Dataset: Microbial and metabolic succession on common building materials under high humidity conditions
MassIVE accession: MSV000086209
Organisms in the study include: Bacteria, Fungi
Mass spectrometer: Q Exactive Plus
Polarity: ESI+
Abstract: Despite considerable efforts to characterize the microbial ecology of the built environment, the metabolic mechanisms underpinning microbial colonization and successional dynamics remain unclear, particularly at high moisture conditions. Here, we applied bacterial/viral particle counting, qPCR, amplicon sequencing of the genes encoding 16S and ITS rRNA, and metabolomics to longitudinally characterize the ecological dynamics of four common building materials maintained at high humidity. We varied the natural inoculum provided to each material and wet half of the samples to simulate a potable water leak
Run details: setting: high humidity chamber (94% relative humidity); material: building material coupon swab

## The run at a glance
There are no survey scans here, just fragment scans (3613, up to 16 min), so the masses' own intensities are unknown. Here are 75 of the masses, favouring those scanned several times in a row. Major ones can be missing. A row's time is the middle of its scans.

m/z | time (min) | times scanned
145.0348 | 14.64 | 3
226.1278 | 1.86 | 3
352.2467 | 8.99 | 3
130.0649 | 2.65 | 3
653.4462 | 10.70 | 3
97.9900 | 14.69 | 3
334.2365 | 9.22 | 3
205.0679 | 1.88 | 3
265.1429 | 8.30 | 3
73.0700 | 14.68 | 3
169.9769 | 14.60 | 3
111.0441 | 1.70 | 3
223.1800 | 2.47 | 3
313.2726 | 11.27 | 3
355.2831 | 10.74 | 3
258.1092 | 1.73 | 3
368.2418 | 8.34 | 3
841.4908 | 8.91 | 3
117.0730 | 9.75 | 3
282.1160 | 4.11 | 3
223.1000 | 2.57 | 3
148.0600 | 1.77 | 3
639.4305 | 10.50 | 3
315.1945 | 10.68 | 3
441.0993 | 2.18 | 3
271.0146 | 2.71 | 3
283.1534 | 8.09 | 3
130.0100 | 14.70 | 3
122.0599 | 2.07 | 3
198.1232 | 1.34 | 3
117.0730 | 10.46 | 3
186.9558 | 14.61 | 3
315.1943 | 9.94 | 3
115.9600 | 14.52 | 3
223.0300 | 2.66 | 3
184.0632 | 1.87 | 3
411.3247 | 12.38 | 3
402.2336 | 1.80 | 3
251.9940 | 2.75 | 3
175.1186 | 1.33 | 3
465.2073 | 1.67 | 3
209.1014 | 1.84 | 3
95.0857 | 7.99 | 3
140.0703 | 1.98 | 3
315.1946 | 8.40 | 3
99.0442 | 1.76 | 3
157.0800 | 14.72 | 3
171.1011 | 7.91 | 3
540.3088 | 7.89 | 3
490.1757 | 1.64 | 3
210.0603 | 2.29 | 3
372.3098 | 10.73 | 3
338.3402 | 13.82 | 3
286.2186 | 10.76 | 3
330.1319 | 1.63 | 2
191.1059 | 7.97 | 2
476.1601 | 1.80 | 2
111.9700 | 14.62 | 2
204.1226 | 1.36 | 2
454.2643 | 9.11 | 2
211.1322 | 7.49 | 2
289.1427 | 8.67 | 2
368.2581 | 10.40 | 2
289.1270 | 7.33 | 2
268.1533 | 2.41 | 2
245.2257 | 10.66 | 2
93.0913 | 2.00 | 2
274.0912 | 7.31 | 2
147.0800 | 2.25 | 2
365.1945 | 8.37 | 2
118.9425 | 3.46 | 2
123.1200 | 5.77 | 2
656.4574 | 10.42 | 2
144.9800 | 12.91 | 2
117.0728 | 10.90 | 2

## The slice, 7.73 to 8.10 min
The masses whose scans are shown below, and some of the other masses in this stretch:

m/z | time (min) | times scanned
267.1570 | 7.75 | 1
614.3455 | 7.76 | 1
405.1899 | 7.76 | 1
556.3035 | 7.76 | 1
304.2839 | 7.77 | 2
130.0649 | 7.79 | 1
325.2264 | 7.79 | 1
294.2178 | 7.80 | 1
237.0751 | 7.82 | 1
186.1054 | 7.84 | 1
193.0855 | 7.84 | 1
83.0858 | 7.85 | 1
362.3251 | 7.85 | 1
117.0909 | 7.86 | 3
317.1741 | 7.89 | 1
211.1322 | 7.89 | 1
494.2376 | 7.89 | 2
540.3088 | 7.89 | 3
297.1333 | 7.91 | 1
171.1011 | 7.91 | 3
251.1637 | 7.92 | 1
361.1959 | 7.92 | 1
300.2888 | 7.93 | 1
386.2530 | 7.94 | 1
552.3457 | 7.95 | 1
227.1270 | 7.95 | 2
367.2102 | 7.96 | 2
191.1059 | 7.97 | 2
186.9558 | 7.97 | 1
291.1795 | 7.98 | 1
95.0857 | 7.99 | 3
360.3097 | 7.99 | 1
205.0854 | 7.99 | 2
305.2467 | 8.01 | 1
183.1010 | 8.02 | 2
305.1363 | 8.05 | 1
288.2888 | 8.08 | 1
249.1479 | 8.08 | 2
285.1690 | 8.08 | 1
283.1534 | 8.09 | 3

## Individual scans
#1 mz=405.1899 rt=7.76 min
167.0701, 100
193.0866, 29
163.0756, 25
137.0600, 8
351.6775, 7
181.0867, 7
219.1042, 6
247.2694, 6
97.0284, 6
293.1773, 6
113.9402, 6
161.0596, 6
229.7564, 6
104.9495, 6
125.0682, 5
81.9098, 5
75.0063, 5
Peaks explained: 193.0866 C11H13O3+, 181.0867 C10H13O3+, 167.0701 C9H11O3+, 163.0756 C10H11O2+, 137.0600 C8H9O2+, 97.0284 C5H5O2+. The ion is C22H29O7+. Estimated probability 0.98.
Ranked candidates:
- COc1cc(CCC(=O)CC(O)CCc2cc(OC)c(O)c(OC)c2)ccc1O as [M+H]+: 9%
- 5,5'-Dimethoxysecoisolariciresinol, COc1cc(CC(CO)C(CO)Cc2cc(OC)c(O)c(OC)c2)cc(OC)c1O as [M+H-H2O]+: 4%
- COc1cc(CC(O)C(O)CC(O)CCc2cc(OC)c(O)c(OC)c2)ccc1O as [M+H-H2O]+: 4%
- not listed: 83%

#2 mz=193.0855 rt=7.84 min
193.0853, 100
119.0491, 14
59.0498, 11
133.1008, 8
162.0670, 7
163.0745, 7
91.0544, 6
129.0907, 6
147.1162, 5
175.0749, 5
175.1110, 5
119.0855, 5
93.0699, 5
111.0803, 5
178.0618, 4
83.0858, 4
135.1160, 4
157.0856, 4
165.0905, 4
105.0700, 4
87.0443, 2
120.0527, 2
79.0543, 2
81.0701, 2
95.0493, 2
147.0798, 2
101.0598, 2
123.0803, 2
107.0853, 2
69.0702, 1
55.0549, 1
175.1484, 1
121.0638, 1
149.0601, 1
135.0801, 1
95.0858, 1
The ion is C11H13O3+. Estimated probability 1.00.

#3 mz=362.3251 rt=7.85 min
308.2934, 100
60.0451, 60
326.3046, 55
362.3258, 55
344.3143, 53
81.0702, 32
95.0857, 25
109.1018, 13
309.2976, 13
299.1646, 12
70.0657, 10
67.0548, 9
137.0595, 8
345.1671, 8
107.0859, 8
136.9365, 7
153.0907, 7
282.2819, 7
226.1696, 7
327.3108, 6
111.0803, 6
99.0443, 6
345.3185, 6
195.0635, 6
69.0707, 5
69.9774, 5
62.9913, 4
Precursor loses 2 H2O to 326.3046. The ion is C20H44NO4+. Estimated probability 0.91.

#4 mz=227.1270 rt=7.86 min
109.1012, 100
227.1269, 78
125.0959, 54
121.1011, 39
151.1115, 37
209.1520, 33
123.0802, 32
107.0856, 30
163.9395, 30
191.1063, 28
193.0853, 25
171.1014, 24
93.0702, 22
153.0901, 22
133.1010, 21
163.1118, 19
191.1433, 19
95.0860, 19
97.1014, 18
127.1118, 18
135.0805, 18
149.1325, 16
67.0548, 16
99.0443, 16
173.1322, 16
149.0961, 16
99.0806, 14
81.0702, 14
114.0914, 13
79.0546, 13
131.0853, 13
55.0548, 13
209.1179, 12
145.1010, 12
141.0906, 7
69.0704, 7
Assigned product ions: 151.1115 C10H15O+, 125.0959 C8H13O+, 123.0802 C8H11O+, 121.1011 C9H13+, 109.1012 C8H13+, 107.0856 C8H11+. The ion is C12H19O4+. Estimated probability 0.98.
Ranked candidates for C12H18O4 [M+H]+:
- C#CCOC(=O)CCCCCCCC(=O)O (in silico): 9%
- [(2E,6E)-8-acetyloxyocta-2,6-dienyl] acetate, CC(=O)OCC=CCCC=CCOC(C)=O: 5%
- not listed: 86%

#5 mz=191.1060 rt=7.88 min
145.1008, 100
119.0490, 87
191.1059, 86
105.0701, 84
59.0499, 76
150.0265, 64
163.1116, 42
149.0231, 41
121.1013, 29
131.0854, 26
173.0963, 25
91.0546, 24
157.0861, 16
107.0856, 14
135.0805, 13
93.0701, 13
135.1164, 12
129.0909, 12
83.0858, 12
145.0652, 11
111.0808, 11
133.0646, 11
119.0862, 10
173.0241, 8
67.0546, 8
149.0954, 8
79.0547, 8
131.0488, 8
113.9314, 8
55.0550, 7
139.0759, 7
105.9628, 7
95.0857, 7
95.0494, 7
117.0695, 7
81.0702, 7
Fragments: 145.1008 C11H13+, 119.0490 C8H7O+, 105.0701 C8H9+. The ion is C12H15O2+. Estimated probability 0.98.

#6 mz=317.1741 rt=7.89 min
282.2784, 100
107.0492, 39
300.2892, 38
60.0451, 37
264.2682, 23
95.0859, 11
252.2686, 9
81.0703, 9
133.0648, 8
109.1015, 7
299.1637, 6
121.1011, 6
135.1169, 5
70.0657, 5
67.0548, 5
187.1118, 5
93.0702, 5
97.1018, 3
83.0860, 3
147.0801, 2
Assigned ions: 107.0492 C7H7O+, 95.0859 C7H11+, 81.0703 C6H9+. C19H25O4+; most likely C19H24O4 as [M+H]+. No structure assigned. Some main peaks are unassigned, so the spectrum may be mixed.

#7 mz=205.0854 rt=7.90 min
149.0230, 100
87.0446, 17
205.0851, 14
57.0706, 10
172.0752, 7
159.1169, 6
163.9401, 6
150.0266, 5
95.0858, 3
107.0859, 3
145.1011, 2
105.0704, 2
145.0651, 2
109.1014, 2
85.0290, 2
Fragments: 149.0230 C8H5O3+, 87.0446 C4H7O2+, 57.0706 C4H9+. The ion is C12H13O3+. Estimated probability 1.00.

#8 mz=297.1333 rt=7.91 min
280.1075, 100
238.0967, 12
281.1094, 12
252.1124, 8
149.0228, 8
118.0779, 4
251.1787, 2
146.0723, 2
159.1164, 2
Tentative composition C15H21O6+. A better scan would help confirm this.

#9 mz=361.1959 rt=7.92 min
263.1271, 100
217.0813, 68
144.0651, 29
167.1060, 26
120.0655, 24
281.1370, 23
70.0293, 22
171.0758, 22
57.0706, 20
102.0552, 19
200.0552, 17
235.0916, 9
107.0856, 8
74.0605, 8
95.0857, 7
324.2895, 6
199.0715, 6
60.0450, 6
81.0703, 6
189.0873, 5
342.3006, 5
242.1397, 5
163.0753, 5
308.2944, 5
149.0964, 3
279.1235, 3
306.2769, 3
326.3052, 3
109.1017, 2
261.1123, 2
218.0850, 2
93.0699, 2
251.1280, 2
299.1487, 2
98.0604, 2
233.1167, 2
Tentative composition C16H29N2O7+. Estimated probability 0.61.

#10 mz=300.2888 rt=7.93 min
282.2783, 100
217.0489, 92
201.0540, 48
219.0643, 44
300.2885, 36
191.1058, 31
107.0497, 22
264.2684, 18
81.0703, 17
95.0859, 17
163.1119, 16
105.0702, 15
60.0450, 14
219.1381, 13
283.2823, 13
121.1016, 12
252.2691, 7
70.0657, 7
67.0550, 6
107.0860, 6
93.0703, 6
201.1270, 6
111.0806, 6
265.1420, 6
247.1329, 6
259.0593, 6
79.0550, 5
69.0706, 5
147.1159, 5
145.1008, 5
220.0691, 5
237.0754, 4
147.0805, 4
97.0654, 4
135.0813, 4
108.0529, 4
Precursor loses H2O to 282.2783, 2 H2O to 264.2684. Assigned ions: 282.2783 C18H36NO+, 264.2684 C18H34N+, 105.0702 C8H9+, 95.0859 C7H11+, 81.0703 C6H9+, 60.0450 C2H6NO+. The ion is C18H38NO2+.

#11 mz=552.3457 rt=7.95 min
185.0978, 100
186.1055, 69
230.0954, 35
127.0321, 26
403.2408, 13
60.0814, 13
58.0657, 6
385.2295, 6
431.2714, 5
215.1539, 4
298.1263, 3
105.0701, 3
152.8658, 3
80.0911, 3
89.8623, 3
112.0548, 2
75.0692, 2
Low-mass fragments fit 60.0814 C3H10N+, 58.0657 C3H8N+. No formula scored well. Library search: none.

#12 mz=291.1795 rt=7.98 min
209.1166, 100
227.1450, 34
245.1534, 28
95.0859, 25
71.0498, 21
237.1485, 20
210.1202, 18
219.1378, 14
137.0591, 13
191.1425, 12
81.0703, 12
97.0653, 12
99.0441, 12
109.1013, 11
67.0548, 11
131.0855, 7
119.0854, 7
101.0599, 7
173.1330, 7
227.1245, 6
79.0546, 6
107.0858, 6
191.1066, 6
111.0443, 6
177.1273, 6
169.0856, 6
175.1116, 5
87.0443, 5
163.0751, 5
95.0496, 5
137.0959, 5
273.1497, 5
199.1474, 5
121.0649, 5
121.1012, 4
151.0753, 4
Precursor loses 3 H2O to 237.1485. Peaks explained: 237.1485 C14H21O3+, 219.1378 C14H19O2+, 209.1166 C12H17O3+, 137.0591 C8H9O2+, 95.0859 C7H11+, 71.0498 C4H7O+. Tentative composition C14H27O6+. Estimated probability 0.59.

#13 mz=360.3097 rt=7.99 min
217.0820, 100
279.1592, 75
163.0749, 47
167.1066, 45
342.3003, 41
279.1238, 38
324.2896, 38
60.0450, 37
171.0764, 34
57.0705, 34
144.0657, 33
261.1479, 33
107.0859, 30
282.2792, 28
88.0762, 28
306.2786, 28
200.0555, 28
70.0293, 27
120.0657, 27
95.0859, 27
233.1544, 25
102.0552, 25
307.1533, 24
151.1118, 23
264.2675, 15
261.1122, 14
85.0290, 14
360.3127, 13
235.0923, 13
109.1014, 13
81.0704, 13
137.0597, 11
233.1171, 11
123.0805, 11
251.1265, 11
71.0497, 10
Precursor loses H2O to 342.3003, 2 H2O to 324.2896, 3 H2O to 306.2786. Fragment formulas: 342.3003 C20H40NO3+, 324.2896 C20H38NO2+, 167.1066 C10H15O2+, 60.0450 C2H6NO+. Tentative composition C20H42NO4+. Estimated probability 0.57.

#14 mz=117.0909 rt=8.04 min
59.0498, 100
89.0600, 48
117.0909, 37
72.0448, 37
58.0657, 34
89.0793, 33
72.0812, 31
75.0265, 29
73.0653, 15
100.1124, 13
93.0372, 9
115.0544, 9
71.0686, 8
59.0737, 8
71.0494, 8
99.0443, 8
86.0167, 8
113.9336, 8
Precursor loses C2H4 to 89.0600. Peaks explained: 89.0600 C4H9O2+, 73.0653 C4H9O+, 59.0498 C3H7O+. Tentative composition C6H13O2+.

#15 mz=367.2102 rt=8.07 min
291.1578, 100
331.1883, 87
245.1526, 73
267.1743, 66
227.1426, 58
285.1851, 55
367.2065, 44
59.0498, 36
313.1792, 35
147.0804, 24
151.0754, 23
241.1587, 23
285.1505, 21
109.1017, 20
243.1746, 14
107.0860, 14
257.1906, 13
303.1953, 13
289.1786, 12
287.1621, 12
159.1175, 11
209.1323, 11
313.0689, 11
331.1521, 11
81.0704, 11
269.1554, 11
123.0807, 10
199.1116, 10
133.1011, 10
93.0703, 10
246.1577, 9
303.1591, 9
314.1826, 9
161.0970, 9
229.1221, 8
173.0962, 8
Precursor loses 3 H2O to 313.1792, CH2O2 + H2O to 303.1953. C20H31O6+; most likely C20H30O6 as [M+H]+. No structure assigned. Estimated probability 0.91.
Ranked candidates for C20H30O6 [M+H]+:
- Aquilarabietic acid E, CC1(C(=O)O)CCCC2(C)C3=C(C(=O)CC12)C(O)C(O)(C(C)(C)O)CC3: 15%
- CC1(C(=O)O)CCCC2(C)C3CC(O)C(O)(C(C)(C)O)C=C3C(=O)CC12: 5%
- not listed: 80%

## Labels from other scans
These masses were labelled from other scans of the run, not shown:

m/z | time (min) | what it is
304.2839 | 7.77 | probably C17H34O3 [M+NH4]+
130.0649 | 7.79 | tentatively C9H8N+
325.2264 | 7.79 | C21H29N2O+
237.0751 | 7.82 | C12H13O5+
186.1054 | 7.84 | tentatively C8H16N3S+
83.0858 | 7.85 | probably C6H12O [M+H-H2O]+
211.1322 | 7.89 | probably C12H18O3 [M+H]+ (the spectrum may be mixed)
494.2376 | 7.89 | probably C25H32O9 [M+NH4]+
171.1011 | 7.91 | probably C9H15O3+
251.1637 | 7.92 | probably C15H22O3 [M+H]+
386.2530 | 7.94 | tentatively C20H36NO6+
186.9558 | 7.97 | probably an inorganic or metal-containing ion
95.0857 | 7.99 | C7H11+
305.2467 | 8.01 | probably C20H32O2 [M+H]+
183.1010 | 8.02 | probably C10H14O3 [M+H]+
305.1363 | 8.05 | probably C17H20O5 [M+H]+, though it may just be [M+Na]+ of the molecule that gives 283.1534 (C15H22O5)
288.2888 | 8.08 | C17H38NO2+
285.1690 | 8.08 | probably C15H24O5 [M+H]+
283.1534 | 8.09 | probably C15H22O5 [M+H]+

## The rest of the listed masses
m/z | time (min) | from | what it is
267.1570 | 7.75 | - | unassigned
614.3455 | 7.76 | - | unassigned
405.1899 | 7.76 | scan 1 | C22H29O7+
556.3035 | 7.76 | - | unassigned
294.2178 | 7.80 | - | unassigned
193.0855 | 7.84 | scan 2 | C11H13O3+
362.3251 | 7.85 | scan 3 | C20H44NO4+
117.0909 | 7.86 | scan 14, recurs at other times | tentatively C6H13O2+ (perhaps background, or a peak's tail)
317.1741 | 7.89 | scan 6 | probably C19H24O4 [M+H]+ (the spectrum may be mixed)
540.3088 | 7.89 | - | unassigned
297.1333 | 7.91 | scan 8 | tentatively C15H21O6+
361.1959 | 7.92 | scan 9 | tentatively C16H29N2O7+
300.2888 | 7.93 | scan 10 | probably C18H38NO2+
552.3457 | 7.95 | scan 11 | unassigned
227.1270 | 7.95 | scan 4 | C12H19O4+
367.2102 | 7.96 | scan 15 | probably C20H30O6 [M+H]+
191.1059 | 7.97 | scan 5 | C12H15O2+
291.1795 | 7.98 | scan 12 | tentatively C14H27O6+
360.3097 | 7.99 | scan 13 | tentatively C20H42NO4+
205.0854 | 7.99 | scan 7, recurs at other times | C12H13O3+ (perhaps background, or a peak's tail)
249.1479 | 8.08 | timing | probably [M+H-2H2O]+ of the molecule that gives 285.1690 (C15H24O5)

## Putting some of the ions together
- At 8.08 min, 2 masses probably come from one molecule, C15H24O5: 285.1690 [M+H]+ and 249.1479 [M+H-2H2O]+.